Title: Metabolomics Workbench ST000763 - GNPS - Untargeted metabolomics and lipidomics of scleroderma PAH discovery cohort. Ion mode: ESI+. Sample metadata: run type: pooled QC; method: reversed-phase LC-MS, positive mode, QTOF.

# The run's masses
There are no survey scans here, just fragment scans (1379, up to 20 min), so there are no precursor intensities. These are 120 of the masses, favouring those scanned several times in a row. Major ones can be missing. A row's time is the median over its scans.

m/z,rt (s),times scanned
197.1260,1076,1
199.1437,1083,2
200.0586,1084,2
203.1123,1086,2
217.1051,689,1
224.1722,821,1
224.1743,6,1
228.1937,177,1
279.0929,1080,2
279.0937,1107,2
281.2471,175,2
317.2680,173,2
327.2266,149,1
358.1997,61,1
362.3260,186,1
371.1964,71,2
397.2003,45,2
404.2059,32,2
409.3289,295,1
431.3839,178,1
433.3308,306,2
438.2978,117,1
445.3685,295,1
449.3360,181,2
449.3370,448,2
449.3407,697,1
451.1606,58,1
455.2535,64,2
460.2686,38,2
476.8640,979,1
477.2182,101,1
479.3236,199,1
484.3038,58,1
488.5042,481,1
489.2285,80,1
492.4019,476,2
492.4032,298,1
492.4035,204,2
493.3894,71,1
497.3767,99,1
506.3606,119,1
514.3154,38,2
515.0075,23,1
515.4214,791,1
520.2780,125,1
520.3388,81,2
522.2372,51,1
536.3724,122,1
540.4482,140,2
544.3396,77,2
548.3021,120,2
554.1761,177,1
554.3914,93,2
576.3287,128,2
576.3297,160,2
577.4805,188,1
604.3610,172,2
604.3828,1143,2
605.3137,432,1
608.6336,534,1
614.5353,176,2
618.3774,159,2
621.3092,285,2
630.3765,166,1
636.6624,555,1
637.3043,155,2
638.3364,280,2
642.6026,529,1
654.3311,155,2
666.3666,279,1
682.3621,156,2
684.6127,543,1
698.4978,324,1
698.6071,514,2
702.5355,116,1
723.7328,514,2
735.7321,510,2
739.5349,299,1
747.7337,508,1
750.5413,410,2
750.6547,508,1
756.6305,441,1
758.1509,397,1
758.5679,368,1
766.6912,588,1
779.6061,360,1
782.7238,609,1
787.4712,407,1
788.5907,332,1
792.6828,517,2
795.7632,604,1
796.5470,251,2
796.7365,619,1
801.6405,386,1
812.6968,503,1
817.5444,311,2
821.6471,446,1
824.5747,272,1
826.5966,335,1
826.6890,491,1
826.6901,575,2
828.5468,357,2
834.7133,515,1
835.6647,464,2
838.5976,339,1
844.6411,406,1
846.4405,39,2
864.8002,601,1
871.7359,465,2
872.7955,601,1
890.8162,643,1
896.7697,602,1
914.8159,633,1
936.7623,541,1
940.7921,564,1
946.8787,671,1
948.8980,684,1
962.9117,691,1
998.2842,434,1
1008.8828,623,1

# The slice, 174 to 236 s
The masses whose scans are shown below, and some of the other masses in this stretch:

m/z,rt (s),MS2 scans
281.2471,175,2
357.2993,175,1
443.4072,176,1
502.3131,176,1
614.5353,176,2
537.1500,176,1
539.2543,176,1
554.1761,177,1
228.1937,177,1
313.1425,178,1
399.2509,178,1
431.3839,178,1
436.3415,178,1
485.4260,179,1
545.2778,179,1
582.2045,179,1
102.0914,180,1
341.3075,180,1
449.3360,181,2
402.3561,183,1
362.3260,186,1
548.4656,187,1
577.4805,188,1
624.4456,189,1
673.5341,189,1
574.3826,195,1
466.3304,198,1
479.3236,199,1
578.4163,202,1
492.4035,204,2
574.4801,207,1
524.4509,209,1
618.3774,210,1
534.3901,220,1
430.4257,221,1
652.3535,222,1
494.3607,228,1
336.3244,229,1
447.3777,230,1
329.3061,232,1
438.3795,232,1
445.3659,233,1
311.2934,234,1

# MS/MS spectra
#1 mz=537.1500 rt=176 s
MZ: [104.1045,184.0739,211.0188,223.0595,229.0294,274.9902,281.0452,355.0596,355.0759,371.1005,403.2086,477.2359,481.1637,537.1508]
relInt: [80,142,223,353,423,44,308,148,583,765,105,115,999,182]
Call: Reads as siloxane background ion. A better scan would help confirm this.

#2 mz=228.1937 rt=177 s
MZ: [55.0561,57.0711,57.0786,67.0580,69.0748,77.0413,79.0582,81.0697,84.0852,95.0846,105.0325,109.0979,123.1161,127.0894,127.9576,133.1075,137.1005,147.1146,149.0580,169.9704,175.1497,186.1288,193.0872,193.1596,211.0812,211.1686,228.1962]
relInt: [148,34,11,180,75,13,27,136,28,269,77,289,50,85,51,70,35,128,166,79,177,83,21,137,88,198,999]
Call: Precursor loses NH3 to 211.1686. Fragments with one fitting formula: 81.0697 C6H9+. No formula scored well. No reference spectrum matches.

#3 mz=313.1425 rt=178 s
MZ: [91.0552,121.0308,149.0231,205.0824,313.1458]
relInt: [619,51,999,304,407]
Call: [M+H]+ of C19H20O4; probably Benzyl butyl phthalate, CCCCOC(=O)c1ccccc1C(=O)OCc1ccccc1 or a near isomer. Class: Benzene and substituted derivatives.
Structure candidates for C19H20O4 [M+H]+, most likely first:
  Benzyl butyl phthalate, CCCCOC(=O)c1ccccc1C(=O)OCc1ccccc1 45%
  something else 55%
Annotated peaks:
  91.0552: C7H7+
  149.0231: C8H5O3+
  313.1458: precursor

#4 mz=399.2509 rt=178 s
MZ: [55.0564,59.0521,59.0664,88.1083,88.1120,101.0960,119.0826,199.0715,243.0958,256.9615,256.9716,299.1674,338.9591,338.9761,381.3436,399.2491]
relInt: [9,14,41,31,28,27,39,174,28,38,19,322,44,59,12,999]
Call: Best ion formula, uncertain: C18H40O7P+. A better scan would help confirm this.

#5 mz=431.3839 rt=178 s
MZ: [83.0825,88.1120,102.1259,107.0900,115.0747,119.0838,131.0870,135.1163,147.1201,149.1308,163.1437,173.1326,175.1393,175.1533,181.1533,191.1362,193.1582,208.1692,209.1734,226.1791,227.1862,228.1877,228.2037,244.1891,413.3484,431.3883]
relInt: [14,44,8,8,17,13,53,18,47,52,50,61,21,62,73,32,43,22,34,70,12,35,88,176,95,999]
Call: Fragments with one fitting formula: 173.1326 C13H17+, 163.1437 C7H19N2O2+, 88.1120 C5H14N+. No formula scored well. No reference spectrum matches.

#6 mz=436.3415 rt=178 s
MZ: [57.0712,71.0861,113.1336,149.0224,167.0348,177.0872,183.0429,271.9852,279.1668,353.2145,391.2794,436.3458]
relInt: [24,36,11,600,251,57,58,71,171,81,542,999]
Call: Best ion formula, uncertain: C26H46NO4+. A better scan would help confirm this.

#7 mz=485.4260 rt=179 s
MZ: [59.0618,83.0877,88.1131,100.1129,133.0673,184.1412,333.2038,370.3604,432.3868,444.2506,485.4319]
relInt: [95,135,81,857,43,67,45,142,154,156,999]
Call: Fragments with one fitting formula: 100.1129 C6H14N+, 88.1131 C5H14N+. No formula scored well. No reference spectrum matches.

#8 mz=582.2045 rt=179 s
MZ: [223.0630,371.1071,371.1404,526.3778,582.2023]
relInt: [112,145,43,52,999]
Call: Reads as siloxane background ion. A better scan would help confirm this.

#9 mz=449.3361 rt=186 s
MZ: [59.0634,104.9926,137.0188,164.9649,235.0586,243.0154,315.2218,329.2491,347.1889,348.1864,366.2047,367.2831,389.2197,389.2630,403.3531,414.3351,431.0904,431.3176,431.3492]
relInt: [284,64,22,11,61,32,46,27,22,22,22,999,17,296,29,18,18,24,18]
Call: Ion formula C26H45N2O4+; adduct and structure open. Another ion of the same compound would help confirm this.
Annotated peaks:
  367.2831: C22H39O4+ (loss of C4H6N2)

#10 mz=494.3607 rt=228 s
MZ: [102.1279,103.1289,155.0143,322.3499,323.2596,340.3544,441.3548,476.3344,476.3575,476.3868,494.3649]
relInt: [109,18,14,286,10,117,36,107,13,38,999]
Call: Ion formula C25H53NO6P+; adduct and structure open. A better scan would help confirm this.

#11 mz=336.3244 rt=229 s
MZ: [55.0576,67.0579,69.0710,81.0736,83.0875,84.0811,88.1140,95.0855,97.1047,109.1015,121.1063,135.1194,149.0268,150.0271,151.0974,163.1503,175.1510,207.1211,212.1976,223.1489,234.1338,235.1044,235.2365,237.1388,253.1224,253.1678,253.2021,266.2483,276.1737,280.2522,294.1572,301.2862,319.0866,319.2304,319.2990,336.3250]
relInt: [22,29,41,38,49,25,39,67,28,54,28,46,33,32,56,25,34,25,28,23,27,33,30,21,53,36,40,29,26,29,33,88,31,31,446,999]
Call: Best ion formula, uncertain: C22H42NO+.
Annotated peaks:
  69.0710: C5H9+
  84.0811: C5H10N+
  95.0855: C7H11+
  109.1015: C8H13+
  266.2483: C17H32NO+ (loss of C5H10)
  319.2990: C22H39O+ (loss of NH3)
  336.3250: precursor

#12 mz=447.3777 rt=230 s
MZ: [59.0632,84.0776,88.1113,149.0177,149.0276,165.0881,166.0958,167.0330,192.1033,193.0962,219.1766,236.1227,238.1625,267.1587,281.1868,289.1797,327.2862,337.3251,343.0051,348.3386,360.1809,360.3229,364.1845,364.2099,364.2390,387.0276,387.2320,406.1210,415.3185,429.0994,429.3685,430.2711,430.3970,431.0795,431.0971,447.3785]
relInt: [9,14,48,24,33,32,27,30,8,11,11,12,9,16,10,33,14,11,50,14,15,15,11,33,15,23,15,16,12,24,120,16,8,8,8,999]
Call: Precursor loses H2O to 429.3685. Fragments with one fitting formula: 88.1113 C5H14N+. No formula scored well. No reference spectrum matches.

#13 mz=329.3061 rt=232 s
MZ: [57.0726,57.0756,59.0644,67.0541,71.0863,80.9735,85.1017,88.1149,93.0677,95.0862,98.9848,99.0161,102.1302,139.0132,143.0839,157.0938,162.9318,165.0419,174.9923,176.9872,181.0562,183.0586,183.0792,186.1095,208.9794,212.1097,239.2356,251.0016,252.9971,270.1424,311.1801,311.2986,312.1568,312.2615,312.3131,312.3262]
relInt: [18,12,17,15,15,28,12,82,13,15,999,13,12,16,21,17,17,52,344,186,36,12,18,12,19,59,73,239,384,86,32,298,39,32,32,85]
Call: Ion C20H41O3+, likely [M+H]+ of C20H40O3; structure open. Some main peaks are unassigned, so the spectrum may be mixed.

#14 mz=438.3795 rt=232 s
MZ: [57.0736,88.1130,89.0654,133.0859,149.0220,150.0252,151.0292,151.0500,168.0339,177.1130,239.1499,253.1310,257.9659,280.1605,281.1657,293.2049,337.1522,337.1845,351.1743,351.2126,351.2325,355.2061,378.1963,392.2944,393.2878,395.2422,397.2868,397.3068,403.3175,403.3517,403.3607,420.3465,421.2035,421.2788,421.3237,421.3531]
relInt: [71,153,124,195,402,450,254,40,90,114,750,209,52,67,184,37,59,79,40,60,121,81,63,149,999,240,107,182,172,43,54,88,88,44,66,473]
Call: Precursor loses NH3 to 421.3531. Fragments with one fitting formula: 88.1130 C5H14N+. No formula scored well. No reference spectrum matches.

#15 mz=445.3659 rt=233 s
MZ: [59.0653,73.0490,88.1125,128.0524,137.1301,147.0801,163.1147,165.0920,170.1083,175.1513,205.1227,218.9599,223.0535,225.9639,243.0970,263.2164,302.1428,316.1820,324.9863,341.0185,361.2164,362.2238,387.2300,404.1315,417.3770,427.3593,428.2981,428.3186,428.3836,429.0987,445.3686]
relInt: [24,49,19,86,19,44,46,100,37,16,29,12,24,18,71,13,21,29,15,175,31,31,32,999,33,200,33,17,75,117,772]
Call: Best ion formula, uncertain: C29H49O3+. A better scan would help confirm this. Some main peaks are unassigned, so the spectrum may be mixed.

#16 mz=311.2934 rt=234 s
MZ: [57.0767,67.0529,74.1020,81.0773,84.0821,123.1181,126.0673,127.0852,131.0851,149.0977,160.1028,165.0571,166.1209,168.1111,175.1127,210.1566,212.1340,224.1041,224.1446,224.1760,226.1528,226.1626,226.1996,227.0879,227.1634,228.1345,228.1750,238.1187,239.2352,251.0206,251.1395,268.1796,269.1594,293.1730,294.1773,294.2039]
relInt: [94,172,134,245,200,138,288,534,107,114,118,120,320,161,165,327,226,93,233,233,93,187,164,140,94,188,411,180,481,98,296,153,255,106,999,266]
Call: No formula scored well. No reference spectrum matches.

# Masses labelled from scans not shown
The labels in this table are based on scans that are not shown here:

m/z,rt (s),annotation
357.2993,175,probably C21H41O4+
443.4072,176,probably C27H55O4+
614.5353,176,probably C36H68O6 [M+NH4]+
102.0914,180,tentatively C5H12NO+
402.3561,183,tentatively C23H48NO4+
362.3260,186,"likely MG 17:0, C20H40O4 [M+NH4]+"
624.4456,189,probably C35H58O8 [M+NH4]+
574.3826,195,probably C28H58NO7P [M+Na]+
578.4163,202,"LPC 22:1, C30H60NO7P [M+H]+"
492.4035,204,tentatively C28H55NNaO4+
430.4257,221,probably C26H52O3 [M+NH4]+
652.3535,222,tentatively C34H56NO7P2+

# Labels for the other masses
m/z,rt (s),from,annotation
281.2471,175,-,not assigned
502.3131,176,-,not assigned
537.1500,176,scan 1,probably a siloxane background ion
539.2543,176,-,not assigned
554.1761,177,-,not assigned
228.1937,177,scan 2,not assigned
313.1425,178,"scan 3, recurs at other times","likely Benzyl butyl phthalate or an isomer, C19H20O4 [M+H]+, usually a lab contaminant (perhaps background, or a peak's tail)"
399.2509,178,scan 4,tentatively C18H40O7P+
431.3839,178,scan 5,not assigned
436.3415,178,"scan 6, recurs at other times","tentatively C26H46NO4+ (perhaps background, or a peak's tail)"
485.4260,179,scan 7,not assigned
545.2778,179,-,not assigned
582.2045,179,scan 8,probably a siloxane background ion
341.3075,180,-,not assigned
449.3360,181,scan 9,probably C26H45N2O4+
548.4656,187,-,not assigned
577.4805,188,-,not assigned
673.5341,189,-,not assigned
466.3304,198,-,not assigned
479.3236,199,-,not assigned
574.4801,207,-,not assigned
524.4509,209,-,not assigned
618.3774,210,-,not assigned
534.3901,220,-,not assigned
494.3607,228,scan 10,probably C25H53NO6P+
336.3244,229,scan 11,tentatively C22H42NO+
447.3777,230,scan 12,not assigned
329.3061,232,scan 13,probably C20H40O3 [M+H]+ (the spectrum may be mixed)
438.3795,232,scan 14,not assigned
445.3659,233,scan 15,tentatively C29H49O3+ (the spectrum may be mixed)
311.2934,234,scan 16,not assigned